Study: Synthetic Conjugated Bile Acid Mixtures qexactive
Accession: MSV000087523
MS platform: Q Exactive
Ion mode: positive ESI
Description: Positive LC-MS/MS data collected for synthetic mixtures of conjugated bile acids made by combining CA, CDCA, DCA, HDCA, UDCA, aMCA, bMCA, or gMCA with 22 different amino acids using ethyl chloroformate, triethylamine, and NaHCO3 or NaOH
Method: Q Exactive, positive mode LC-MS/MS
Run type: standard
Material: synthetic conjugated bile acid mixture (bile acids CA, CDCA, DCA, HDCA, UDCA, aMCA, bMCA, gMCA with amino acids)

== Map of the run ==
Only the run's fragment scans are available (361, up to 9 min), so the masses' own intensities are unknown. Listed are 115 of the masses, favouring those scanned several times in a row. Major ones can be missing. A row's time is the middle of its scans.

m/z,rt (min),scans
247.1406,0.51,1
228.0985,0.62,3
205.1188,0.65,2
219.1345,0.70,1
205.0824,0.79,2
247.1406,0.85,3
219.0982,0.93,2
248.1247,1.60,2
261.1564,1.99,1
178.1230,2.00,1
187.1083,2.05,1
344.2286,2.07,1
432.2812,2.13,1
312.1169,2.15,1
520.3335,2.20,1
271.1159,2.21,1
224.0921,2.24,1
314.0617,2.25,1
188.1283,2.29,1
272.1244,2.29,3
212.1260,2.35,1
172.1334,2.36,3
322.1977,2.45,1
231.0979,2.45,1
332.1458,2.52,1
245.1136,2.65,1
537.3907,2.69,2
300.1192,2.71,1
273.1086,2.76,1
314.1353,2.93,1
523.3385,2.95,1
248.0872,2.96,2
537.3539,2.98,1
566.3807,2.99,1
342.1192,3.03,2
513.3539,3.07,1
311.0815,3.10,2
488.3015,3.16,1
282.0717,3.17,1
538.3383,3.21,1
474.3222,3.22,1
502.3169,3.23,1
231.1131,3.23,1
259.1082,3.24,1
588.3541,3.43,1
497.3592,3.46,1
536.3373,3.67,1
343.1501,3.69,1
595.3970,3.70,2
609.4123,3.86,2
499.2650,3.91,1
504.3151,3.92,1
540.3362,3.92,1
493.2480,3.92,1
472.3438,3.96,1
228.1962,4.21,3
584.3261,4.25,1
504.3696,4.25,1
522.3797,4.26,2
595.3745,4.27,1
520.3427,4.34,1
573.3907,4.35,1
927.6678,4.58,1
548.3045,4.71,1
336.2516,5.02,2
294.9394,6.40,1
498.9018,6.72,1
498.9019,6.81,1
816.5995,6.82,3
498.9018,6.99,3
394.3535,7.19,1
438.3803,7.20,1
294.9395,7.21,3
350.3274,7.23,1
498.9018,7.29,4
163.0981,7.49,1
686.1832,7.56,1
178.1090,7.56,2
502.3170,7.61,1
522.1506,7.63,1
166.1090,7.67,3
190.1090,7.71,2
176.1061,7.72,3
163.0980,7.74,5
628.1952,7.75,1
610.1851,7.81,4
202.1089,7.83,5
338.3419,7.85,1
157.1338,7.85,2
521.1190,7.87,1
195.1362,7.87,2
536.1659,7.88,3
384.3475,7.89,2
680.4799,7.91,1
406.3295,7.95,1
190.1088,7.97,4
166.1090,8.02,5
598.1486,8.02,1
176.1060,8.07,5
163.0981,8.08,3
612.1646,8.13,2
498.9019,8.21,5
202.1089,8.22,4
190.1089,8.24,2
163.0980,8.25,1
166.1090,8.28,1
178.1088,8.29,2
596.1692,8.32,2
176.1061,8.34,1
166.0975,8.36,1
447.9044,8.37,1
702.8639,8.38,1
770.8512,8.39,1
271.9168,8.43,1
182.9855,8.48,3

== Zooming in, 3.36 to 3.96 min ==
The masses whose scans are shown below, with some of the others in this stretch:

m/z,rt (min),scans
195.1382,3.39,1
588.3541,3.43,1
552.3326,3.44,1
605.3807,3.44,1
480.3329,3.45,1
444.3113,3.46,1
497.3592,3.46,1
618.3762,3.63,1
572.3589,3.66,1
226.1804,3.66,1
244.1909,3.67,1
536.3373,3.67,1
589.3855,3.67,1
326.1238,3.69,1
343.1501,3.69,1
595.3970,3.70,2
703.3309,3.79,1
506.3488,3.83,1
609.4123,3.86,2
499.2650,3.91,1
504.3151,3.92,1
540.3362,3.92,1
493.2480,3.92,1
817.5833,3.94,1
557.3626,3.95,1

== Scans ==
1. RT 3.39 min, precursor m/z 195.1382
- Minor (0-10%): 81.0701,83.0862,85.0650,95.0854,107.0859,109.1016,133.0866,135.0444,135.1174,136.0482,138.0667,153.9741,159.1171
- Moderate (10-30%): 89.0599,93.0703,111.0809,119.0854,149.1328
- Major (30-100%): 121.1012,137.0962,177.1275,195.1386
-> The ion is C12H19O2+. (p = 1.00).
Assigned peaks: 83.0862: C6H11+ | 85.0650: C5H9O+ | 93.0703: C7H9+ | 107.0859: C8H11+ (loss of C4H8O2) | 109.1016: C8H13+ (loss of C4H6O2) | 111.0809: C7H11O+ (loss of C5H8O) | 119.0854: C9H11+ (loss of C3H8O2) | 121.1012: C9H13+ (loss of C3H6O2) | 135.1174: C10H15+ (loss of C2H4O2) | 137.0962: C9H13O+ (loss of C3H6O) | 149.1328: C11H17+ (loss of CH2O2) | 159.1171: C12H15+ (loss of 2 H2O) | 177.1275: C12H17O+ (loss of H2O) | 195.1386: precursor

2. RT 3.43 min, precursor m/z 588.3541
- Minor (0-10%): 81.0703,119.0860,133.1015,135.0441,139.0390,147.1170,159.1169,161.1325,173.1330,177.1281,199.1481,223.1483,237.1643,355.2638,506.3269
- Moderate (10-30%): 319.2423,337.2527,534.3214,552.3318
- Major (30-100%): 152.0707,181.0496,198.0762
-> [M+H]+ of C33H49NO8; probably Ldopa-ca, CC(CCC(=O)NC(Cc1ccc(O)c(O)c1)C(=O)O)C1CCC2C3C(O)CC4CC(O)CCC4(C)C3CC(O)C12C or a near isomer. (p = 0.87). Class: Steroids and steroid derivatives.
Assigned peaks: 135.0441: C8H7O2+ | 139.0390: C7H7O3+ | 147.1170: C11H15+ | 152.0707: C8H10NO2+ | 159.1169: C12H15+ | 161.1325: C12H17+ | 181.0496: C9H9O4+ | 198.0762: C9H12NO4+ | 199.1481: C15H19+ | 319.2423: C24H31+ | 337.2527: C24H33O+ | 355.2638: C24H35O2+ | 506.3269: C32H44NO4+ | 534.3214: C33H44NO5+ (loss of 3 H2O) | 552.3318: C33H46NO6+ (loss of 2 H2O)

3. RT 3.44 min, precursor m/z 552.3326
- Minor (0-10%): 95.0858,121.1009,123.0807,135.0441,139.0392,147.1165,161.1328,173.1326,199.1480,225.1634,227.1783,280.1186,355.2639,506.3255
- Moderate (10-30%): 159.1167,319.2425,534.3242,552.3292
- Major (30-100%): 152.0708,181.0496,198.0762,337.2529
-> Comes out with scan 2, and the two masses fit one molecule, C33H49NO8, as [M+H]+ there and [M+H-2H2O]+ here. That would make the ion C33H46NO6+.
Assigned peaks: 95.0858: C7H11+ | 121.1009: C9H13+ | 123.0807: C8H11O+ | 135.0441: C8H7O2+ | 139.0392: C7H7O3+ | 147.1165: C11H15+ | 152.0708: C8H10NO2+ | 159.1167: C12H15+ | 161.1328: C12H17+ | 173.1326: C13H17+ | 181.0496: C9H9O4+ | 198.0762: C9H12NO4+ | 199.1480: C15H19+ | 225.1634: C17H21+ | 280.1186: C14H18NO5+ | 319.2425: C24H31+ | 337.2529: C24H33O+ | 355.2639: C24H35O2+ | 506.3255: C32H44NO4+ (loss of CH2O2) | 552.3292: precursor

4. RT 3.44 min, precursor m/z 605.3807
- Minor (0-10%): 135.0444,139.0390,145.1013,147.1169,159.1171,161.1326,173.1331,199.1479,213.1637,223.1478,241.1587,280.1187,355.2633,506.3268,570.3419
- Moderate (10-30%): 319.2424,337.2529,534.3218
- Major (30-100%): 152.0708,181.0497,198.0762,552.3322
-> Comes out with scan 2, and together they fit one molecule, C33H49NO8, as [M+H]+ there and [M+NH4]+ here. [M+NH4]+ of C33H49NO8; probably Ldopa-ca, CC(CCC(=O)NC(Cc1ccc(O)c(O)c1)C(=O)O)C1CCC2C3C(O)CC4CC(O)CCC4(C)C3CC(O)C12C or a near isomer. (p = 0.86). Class: Steroids and steroid derivatives.
Assigned peaks: 135.0444: C8H7O2+ | 152.0708: C8H10NO2+ | 159.1171: C12H15+ | 161.1326: C12H17+ | 181.0497: C9H9O4+ | 198.0762: C9H12NO4+ | 319.2424: C24H31+ | 337.2529: C24H33O+ | 355.2633: C24H35O2+ | 506.3268: C32H44NO4+ | 534.3218: C33H44NO5+ | 552.3322: C33H46NO6+ (loss of 2 H2O + NH3)
Possible structures for C33H49NO8 [M+NH4]+ (probability): Ldopa-ca, CC(CCC(=O)NC(Cc1ccc(O)c(O)c1)C(=O)O)C1CCC2C3C(O)CC4CC(O)CCC4(C)C3CC(O)C12C: 28% | LDOPA-gMCA, CC(CCC(=O)NC(Cc1ccc(O)c(O)c1)C(=O)O)C1CCC2C3C(O)C(O)C4CC(O)CCC4(C)C3CCC12C (in silico): 11% | other: 61%

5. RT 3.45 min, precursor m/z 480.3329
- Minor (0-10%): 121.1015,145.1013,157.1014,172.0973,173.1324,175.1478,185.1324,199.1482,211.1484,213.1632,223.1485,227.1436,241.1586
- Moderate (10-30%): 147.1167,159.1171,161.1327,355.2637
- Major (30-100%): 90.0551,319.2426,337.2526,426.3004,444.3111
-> [M+H]+ of C27H45NO6: Ala-CA, CC(NC(=O)CCC(C)C1CCC2C3C(O)CC4CC(O)CCC4(C)C3CC(O)C12C)C(=O)O, or an isomer much like it. (p = 0.93). Class: Steroids and steroid derivatives.
Assigned peaks: 90.0551: C3H8NO2+ | 121.1015: C9H13+ | 145.1013: C11H13+ | 147.1167: C11H15+ | 157.1014: C12H13+ | 159.1171: C12H15+ | 161.1327: C12H17+ | 172.0973: C8H14NO3+ | 173.1324: C13H17+ | 175.1478: C13H19+ | 185.1324: C14H17+ | 199.1482: C15H19+ | 211.1484: C16H19+ | 213.1632: C16H21+ | 223.1485: C17H19+ | 227.1436: C16H19O+ | 241.1586: C17H21O+ | 319.2426: C24H31+ | 337.2526: C24H33O+ | 355.2637: C24H35O2+ | 426.3004: C27H40NO3+ (loss of 3 H2O) | 444.3111: C27H42NO4+ (loss of 2 H2O)
Possible structures for C27H45NO6 [M+H]+ (probability): Ala-CA, CC(NC(=O)CCC(C)C1CCC2C3C(O)CC4CC(O)CCC4(C)C3CC(O)C12C)C(=O)O: 18% | CC(CCC(=O)NCCC(=O)O)C1CCC2C3C(O)CC4CC(O)CCC4(C)C3CC(O)C12C: 3% | other: 79%

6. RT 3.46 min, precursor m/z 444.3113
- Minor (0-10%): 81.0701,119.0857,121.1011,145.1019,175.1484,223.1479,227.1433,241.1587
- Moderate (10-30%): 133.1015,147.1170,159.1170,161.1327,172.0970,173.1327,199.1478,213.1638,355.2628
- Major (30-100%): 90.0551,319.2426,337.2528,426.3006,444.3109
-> Appears at about the same time as scan 5, and the two masses fit one molecule, C27H45NO6, as [M+H]+ there and [M+H-2H2O]+ here. So this ion is probably C27H42NO4+.
Assigned peaks: 81.0701: C6H9+ | 90.0551: C3H8NO2+ | 119.0857: C9H11+ | 121.1011: C9H13+ | 133.1015: C10H13+ | 145.1019: C11H13+ | 147.1170: C11H15+ | 159.1170: C12H15+ | 161.1327: C12H17+ | 172.0970: C8H14NO3+ | 173.1327: C13H17+ | 175.1484: C13H19+ | 199.1478: C15H19+ | 213.1638: C16H21+ | 223.1479: C17H19+ | 227.1433: C16H19O+ | 241.1587: C17H21O+ | 319.2426: C24H31+ | 337.2528: C24H33O+ | 355.2628: C24H35O2+ (loss of C3H7NO2) | 426.3006: C27H40NO3+ (loss of H2O) | 444.3109: precursor

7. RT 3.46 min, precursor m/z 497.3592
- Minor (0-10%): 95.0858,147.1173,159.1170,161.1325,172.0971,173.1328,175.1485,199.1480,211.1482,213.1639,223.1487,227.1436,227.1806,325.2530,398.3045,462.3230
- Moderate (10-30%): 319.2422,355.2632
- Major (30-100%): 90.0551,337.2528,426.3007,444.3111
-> Comes out with scan 5, and the two masses fit one molecule, C27H45NO6, as [M+H]+ there and [M+NH4]+ here. Going by this scan only: Tentatively CC(CCC(=O)NCCC(=O)O)C1CCC2C3C(O)CC4CC(O)CCC4(C)C3CC(O)C12C or a related isomer (C27H45NO6, [M+NH4]+). (p = 0.52). Class: Steroids and steroid derivatives.
Assigned peaks: 90.0551: C3H8NO2+ | 159.1170: C12H15+ | 161.1325: C12H17+ | 172.0971: C8H14NO3+ | 173.1328: C13H17+ | 199.1480: C15H19+ | 319.2422: C24H31+ | 337.2528: C24H33O+ | 355.2632: C24H35O2+ | 426.3007: C27H40NO3+ | 444.3111: C27H42NO4+ (loss of 2 H2O + NH3)

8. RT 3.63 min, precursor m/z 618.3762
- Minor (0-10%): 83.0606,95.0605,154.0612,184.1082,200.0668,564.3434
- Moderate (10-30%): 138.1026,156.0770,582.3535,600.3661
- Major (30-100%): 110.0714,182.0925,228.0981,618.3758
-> Ion formula probably C33H52N3O8+. (p = 0.54).
Assigned peaks: 83.0606: C4H7N2+ | 110.0714: C5H8N3+ | 138.1026: C7H12N3+ | 154.0612: C6H8N3O2+ | 156.0770: C6H10N3O2+ | 182.0925: C8H12N3O2+ | 200.0668: C7H10N3O4+ | 228.0981: C9H14N3O4+ | 582.3535: C33H48N3O6+ (loss of 2 H2O) | 600.3661: C33H50N3O7+ (loss of H2O) | 618.3758: precursor

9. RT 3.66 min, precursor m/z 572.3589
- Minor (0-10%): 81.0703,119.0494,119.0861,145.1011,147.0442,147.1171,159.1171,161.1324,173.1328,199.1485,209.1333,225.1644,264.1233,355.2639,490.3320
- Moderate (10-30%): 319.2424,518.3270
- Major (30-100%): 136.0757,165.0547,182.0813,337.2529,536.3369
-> Ion C33H50NO7+, likely [M+H]+ of C33H49NO7; structure open. (p = 0.96). Class: Steroids and steroid derivatives.
Assigned peaks: 136.0757: C8H10NO+ | 145.1011: C11H13+ | 147.0442: C9H7O2+ | 147.1171: C11H15+ | 159.1171: C12H15+ | 161.1324: C12H17+ | 165.0547: C9H9O3+ | 182.0813: C9H12NO3+ | 264.1233: C14H18NO4+ | 319.2424: C24H31+ | 337.2529: C24H33O+ | 355.2639: C24H35O2+ | 490.3320: C32H44NO3+ | 518.3270: C33H44NO4+ (loss of 3 H2O) | 536.3369: C33H46NO5+ (loss of 2 H2O)

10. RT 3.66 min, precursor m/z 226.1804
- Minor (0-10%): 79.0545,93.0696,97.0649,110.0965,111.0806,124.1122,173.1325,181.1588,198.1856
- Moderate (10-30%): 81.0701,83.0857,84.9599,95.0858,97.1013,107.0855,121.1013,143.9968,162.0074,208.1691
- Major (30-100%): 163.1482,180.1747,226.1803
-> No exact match. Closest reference: Brassylic acid, O=C(O)CCCCCCCCCCCC(=O)O ([M+H-H2O]+ 227.1642), shifted by -0.9840 (+HN -O). Ion formula C13H24NO2+. The scaffold is a hypothesis.
Assigned peaks: 79.0545: C6H7+ | 81.0701: C6H9+ | 83.0857: C6H11+ | 93.0696: C7H9+ | 95.0858: C7H11+ | 97.0649: C6H9O+ | 97.1013: C7H13+ | 107.0855: C8H11+ | 110.0965: C7H12N+ | 111.0806: C7H11O+ | 121.1013: C9H13+ | 124.1122: C8H14N+ | 163.1482: C12H19+ (loss of CH5NO2) | 173.1325: C13H17+ (loss of 2 H2O + NH3) | 180.1747: C12H22N+ (loss of CH2O2) | 181.1588: C12H21O+ (loss of CH3NO) | 208.1691: C13H22NO+ (loss of H2O) | 226.1803: precursor

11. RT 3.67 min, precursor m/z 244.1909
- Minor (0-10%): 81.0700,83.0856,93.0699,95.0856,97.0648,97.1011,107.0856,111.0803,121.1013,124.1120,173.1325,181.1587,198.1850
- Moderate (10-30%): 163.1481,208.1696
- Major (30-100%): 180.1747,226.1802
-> Ion C13H26NO3+, likely [M+H]+ of C13H25NO3; structure open. (p = 0.99). Class: Fatty Acyls.
Assigned peaks: 81.0700: C6H9+ | 83.0856: C6H11+ | 95.0856: C7H11+ | 107.0856: C8H11+ | 121.1013: C9H13+ | 163.1481: C12H19+ | 180.1747: C12H22N+ (loss of CH2O2 + H2O) | 181.1587: C12H21O+ (loss of CH5NO2) | 198.1850: C12H24NO+ (loss of CH2O2) | 208.1696: C13H22NO+ (loss of 2 H2O) | 226.1802: C13H24NO2+ (loss of H2O)
Possible structures for C13H25NO3 [M+H]+ (probability): 13-amino-13-oxotridecanoic acid, NC(=O)CCCCCCCCCCCC(=O)O (in silico): 21% | other: 79%

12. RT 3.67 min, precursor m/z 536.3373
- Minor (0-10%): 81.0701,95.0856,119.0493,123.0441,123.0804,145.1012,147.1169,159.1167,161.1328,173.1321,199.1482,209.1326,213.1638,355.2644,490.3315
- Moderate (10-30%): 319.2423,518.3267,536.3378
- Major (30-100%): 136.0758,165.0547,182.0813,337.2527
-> Comes out with scan 9, and the two masses fit one molecule, C33H49NO7, as [M+H]+ there and [M+H-2H2O]+ here. The ion is then C33H46NO5+.
Assigned peaks: 81.0701: C6H9+ | 95.0856: C7H11+ | 119.0493: C8H7O+ | 123.0441: C7H7O2+ | 123.0804: C8H11O+ | 136.0758: C8H10NO+ | 145.1012: C11H13+ | 147.1169: C11H15+ | 159.1167: C12H15+ | 161.1328: C12H17+ | 165.0547: C9H9O3+ | 173.1321: C13H17+ | 182.0813: C9H12NO3+ | 199.1482: C15H19+ | 209.1326: C16H17+ | 213.1638: C16H21+ | 319.2423: C24H31+ | 337.2527: C24H33O+ | 355.2644: C24H35O2+ | 490.3315: C32H44NO3+ (loss of CH2O2) | 518.3267: C33H44NO4+ (loss of H2O) | 536.3378: precursor

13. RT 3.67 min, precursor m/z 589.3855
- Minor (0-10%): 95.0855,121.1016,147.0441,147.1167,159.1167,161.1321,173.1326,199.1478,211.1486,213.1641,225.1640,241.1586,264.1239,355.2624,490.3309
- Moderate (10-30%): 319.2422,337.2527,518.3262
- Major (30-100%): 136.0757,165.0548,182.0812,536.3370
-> Elutes with scan 9, and the two masses fit one molecule, C33H49NO7, as [M+H]+ there and [M+NH4]+ here. That would make the ion C33H53N2O7+.
Assigned peaks: 136.0757: C8H10NO+ | 159.1167: C12H15+ | 161.1321: C12H17+ | 165.0548: C9H9O3+ | 173.1326: C13H17+ | 182.0812: C9H12NO3+ | 199.1478: C15H19+ | 319.2422: C24H31+ | 337.2527: C24H33O+ | 355.2624: C24H35O2+ | 490.3309: C32H44NO3+ | 518.3262: C33H44NO4+ | 536.3370: C33H46NO5+ (loss of 2 H2O + NH3)
Possible structures for C33H49NO7 [M+NH4]+ (probability): Tyr-aMCA, CC(CCC(=O)NC(Cc1ccc(O)cc1)C(=O)O)C1CCC2C3C(O)C(O)C4CC(O)CCC4(C)C3CCC12C (in silico): 13% | other: 87%

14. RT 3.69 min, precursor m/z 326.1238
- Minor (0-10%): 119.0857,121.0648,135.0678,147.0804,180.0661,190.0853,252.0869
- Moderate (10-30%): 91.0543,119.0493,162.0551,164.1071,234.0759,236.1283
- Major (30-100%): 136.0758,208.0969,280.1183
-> Ion C15H20NO7+, likely [M+H]+ of C15H19NO7; structure open. (p = 0.97). Class: Carboxylic acids and derivatives.
Assigned peaks: 91.0543: C7H7+ | 119.0493: C8H7O+ | 121.0648: C8H9O+ | 136.0758: C8H10NO+ | 147.0804: C10H11O+ | 162.0551: C9H8NO2+ | 164.1071: C10H14NO+ | 180.0661: C9H10NO3+ | 208.0969: C11H14NO3+ | 234.0759: C12H12NO4+ (loss of C3H8O3) | 236.1283: C13H18NO3+ (loss of C2H2O4) | 252.0869: C12H14NO5+ (loss of C3H6O2) | 280.1183: C14H18NO5+ (loss of CH2O2)
Possible structures for C15H19NO7 [M+H]+ (probability): O=C(O)CCCC(NC(Cc1ccc(O)cc1)C(=O)O)C(=O)O: 8% | CCOC(=O)NC(Cc1ccc(OC(=O)OCC)cc1)C(=O)O: 6% | other: 86%

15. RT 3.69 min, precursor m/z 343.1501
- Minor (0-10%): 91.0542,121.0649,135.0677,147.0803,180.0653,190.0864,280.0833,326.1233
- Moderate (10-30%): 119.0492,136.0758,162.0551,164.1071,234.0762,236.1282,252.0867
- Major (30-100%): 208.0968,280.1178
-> Elutes with scan 14, and the two masses fit one molecule, C15H19NO7, as [M+H]+ there and [M+NH4]+ here. So this ion is probably C15H23N2O7+.
Assigned peaks: 91.0542: C7H7+ | 119.0492: C8H7O+ | 121.0649: C8H9O+ | 136.0758: C8H10NO+ | 147.0803: C10H11O+ | 162.0551: C9H8NO2+ | 164.1071: C10H14NO+ | 180.0653: C9H10NO3+ | 208.0968: C11H14NO3+ | 252.0867: C12H14NO5+ (loss of C3H9NO2) | 326.1233: C15H20NO7+ (loss of NH3)

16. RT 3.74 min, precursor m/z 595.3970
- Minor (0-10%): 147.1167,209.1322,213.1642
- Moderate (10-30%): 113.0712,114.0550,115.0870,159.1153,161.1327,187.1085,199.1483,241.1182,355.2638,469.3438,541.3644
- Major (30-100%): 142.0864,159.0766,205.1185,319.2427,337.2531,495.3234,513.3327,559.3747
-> Ion C32H55N2O8+, likely [M+H]+ of C32H54N2O8; structure open. (p = 0.80). Class: Steroids and steroid derivatives.
Assigned peaks: 113.0712: C5H9N2O+ | 114.0550: C5H8NO2+ | 115.0870: C5H11N2O+ | 142.0864: C7H12NO2+ | 147.1167: C11H15+ | 159.0766: C6H11N2O3+ | 161.1327: C12H17+ | 187.1085: C8H15N2O3+ | 199.1483: C15H19+ | 205.1185: C8H17N2O4+ | 209.1322: C16H17+ | 213.1642: C16H21+ | 241.1182: C11H17N2O4+ | 319.2427: C24H31+ | 355.2638: C24H35O2+ | 469.3438: C29H45N2O3+ | 495.3234: C30H43N2O4+ | 513.3327: C30H45N2O5+ | 541.3644: C32H49N2O5+ (loss of 3 H2O) | 559.3747: C32H51N2O6+ (loss of 2 H2O)

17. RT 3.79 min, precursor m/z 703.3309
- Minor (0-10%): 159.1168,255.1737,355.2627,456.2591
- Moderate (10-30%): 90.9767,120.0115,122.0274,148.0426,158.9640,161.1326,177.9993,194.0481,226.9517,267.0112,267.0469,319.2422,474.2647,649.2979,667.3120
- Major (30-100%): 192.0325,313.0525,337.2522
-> Neutral losses: 3 H2O to 649.2979. Small ions: 161.1326 C12H17+, 159.1168 C12H15+. Formula: undetermined. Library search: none.

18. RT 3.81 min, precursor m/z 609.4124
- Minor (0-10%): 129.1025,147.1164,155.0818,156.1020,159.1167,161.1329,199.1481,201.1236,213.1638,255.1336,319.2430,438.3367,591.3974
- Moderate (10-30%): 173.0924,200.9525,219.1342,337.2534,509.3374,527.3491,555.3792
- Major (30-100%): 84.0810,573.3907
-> Ion C33H57N2O8+, likely [M+H]+ of C33H56N2O8; structure open. (p = 0.97). Class: Steroids and steroid derivatives.
Assigned peaks: 84.0810: C5H10N+ | 129.1025: C6H13N2O+ | 155.0818: C7H11N2O2+ | 159.1167: C12H15+ | 173.0924: C7H13N2O3+ | 219.1342: C9H19N2O4+ | 319.2430: C24H31+ | 509.3374: C31H45N2O4+ | 527.3491: C31H47N2O5+ | 555.3792: C33H51N2O5+ (loss of 3 H2O) | 573.3907: C33H53N2O6+ (loss of 2 H2O)

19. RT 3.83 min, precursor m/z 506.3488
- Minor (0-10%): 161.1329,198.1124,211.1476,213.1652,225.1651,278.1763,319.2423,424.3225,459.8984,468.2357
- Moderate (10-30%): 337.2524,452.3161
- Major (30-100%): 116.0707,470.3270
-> Putatively Pro-gMCA (C29H47NO6, [M+H]+): CC(CCC(=O)N1CCCC1C(=O)O)C1CCC2C3C(O)C(O)C4CC(O)CCC4(C)C3CCC12C Stereochemistry is not determined.
Assigned peaks: 116.0707: C5H10NO2+ (*N1CCCC1C(=O)O) | 161.1329: C12H17+ | 198.1124: C10H16NO3+ (*C(C)CCC(=O)N1CCCC1C(=O)O) | 211.1476: C16H19+ | 424.3225: C28H42NO2+ | 452.3161: C29H42NO3+ (loss of 3 H2O) | 470.3270: C29H44NO4+ (loss of 2 H2O)

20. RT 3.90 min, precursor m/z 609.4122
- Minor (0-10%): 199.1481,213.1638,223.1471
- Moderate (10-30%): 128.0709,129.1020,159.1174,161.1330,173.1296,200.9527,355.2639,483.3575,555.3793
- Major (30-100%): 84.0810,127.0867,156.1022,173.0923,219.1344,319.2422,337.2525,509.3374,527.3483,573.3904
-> Ion C33H57N2O8+, likely [M+H]+ of C33H56N2O8; structure open. (p = 0.96). Class: Steroids and steroid derivatives.
Assigned peaks: 84.0810: C5H10N+ | 127.0867: C6H11N2O+ | 128.0709: C6H10NO2+ | 129.1020: C6H13N2O+ | 156.1022: C8H14NO2+ | 159.1174: C12H15+ | 161.1330: C12H17+ | 173.0923: C7H13N2O3+ | 173.1296: C8H17N2O2+ | 199.1481: C15H19+ | 213.1638: C16H21+ | 219.1344: C9H19N2O4+ | 319.2422: C24H31+ | 355.2639: C24H35O2+ | 483.3575: C30H47N2O3+ | 509.3374: C31H45N2O4+ | 527.3483: C31H47N2O5+ | 555.3793: C33H51N2O5+ (loss of 3 H2O) | 573.3904: C33H53N2O6+ (loss of 2 H2O)

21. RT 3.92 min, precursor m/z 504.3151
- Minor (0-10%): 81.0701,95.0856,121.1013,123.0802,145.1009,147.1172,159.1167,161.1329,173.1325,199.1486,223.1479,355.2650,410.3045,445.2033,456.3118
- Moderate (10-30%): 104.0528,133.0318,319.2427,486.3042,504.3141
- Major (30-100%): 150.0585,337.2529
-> The ion is C29H46NO4S+. (p = 0.99). Class: Steroids and steroid derivatives.
Assigned peaks: 81.0701: C6H9+ | 95.0856: C7H11+ | 104.0528: C4H10NS+ | 121.1013: C9H13+ | 123.0802: C8H11O+ | 133.0318: C5H9O2S+ | 145.1009: C11H13+ | 147.1172: C11H15+ | 150.0585: C5H12NO2S+ | 159.1167: C12H15+ | 161.1329: C12H17+ | 173.1325: C13H17+ | 199.1486: C15H19+ | 223.1479: C17H19+ | 319.2427: C24H31+ | 337.2529: C24H33O+ | 410.3045: C27H40NO2+ (loss of C2H6O2S) | 456.3118: C28H42NO4+ (loss of CH4S) | 486.3042: C29H44NO3S+ (loss of H2O) | 504.3141: precursor

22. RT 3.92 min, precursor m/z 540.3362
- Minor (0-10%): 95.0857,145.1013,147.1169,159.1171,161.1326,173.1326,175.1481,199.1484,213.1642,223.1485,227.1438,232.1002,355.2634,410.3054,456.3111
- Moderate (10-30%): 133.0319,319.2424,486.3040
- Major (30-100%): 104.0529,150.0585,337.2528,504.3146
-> Ion C29H50NO6S+, likely [M+H]+ of C29H49NO6S; structure open. (p = 0.98). Class: Steroids and steroid derivatives.
Assigned peaks: 104.0529: C4H10NS+ | 133.0319: C5H9O2S+ | 145.1013: C11H13+ | 147.1169: C11H15+ | 150.0585: C5H12NO2S+ | 159.1171: C12H15+ | 161.1326: C12H17+ | 173.1326: C13H17+ | 199.1484: C15H19+ | 355.2634: C24H35O2+ | 410.3054: C27H40NO2+ | 456.3111: C28H42NO4+ | 486.3040: C29H44NO3S+ (loss of 3 H2O) | 504.3146: C29H46NO4S+ (loss of 2 H2O)

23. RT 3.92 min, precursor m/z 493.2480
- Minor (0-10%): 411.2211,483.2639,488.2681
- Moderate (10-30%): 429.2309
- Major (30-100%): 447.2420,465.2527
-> Neutral losses: CO to 465.2527, CH2O2 to 447.2420, CH2O2 + H2O to 429.2309. Ranked ion formulas (unconfirmed): C23H41O9S+ 0.09. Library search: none.

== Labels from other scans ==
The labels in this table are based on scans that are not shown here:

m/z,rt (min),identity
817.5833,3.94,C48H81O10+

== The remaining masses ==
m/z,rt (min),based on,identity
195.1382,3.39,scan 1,C12H19O2+
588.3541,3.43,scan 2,"likely Ldopa-ca or an isomer, C33H49NO8 [M+H]+"
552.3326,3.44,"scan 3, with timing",probably [M+H-2H2O]+ of the molecule that gives 588.3541 (likely Ldopa-ca or an isomer)
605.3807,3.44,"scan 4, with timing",probably [M+NH4]+ of the molecule that gives 588.3541 (likely Ldopa-ca or an isomer)
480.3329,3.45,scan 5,"Ala-CA or an isomer, C27H45NO6 [M+H]+"
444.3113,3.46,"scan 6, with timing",probably [M+H-2H2O]+ of the molecule that gives 480.3329 (Ala-CA or an isomer)
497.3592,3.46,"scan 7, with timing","tentatively CC(CCC(=O)NCCC(=O)O)C1CCC2C3C(O)CC4CC(O)CCC4(C)C3CC(O)C12C or an isomer, C27H45NO6 [M+NH4]+, though it may just be [M+NH4]+ of the molecule that gives 480.3329 (Ala-CA or an isomer)"
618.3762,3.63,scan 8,tentatively C33H52N3O8+
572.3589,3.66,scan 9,probably C33H49NO7 [M+H]+
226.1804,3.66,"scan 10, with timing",probably [M+H-H2O]+ of the molecule that gives 244.1909 (C13H25NO3)
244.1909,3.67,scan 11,probably C13H25NO3 [M+H]+
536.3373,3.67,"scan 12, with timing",probably [M+H-2H2O]+ of the molecule that gives 572.3589 (C33H49NO7)
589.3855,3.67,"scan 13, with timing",probably [M+NH4]+ of the molecule that gives 572.3589 (C33H49NO7)
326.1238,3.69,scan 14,probably C15H19NO7 [M+H]+
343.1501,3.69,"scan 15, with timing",probably [M+NH4]+ of the molecule that gives 326.1238 (C15H19NO7)
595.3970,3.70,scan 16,probably C32H54N2O8 [M+H]+
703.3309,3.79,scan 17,unassigned
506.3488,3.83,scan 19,"putatively Pro-gMCA, C29H47NO6 [M+H]+"
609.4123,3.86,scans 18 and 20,probably C33H56N2O8 [M+H]+
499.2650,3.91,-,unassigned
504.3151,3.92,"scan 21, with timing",probably [M+H-2H2O]+ of the molecule that gives 540.3362 (C29H49NO6S)
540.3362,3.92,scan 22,probably C29H49NO6S [M+H]+
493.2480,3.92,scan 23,unassigned
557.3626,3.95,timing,probably [M+NH4]+ of the molecule that gives 540.3362 (C29H49NO6S)

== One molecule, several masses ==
- At 3.43 min, 3 masses probably come from one molecule, likely Ldopa-ca or an isomer (C33H49NO8): 588.3541 [M+H]+, 605.3807 [M+NH4]+ and 552.3326 [M+H-2H2O]+.
- At 3.45 min, 2 masses probably come from one molecule, Ala-CA or an isomer (C27H45NO6): 480.3329 [M+H]+ and 444.3113 [M+H-2H2O]+.
- At 3.66 min, 3 masses probably come from one molecule, C33H49NO7: 572.3589 [M+H]+, 589.3855 [M+NH4]+ and 536.3373 [M+H-2H2O]+.
- At 3.67 min, 2 masses probably come from one molecule, C13H25NO3: 244.1909 [M+H]+ and 226.1804 [M+H-H2O]+.
- At 3.69 min, 2 masses probably come from one molecule, C15H19NO7: 326.1238 [M+H]+ and 343.1501 [M+NH4]+.
- At 3.92 min, 3 masses probably come from one molecule, C29H49NO6S: 540.3362 [M+H]+, 557.3626 [M+NH4]+ and 504.3151 [M+H-2H2O]+.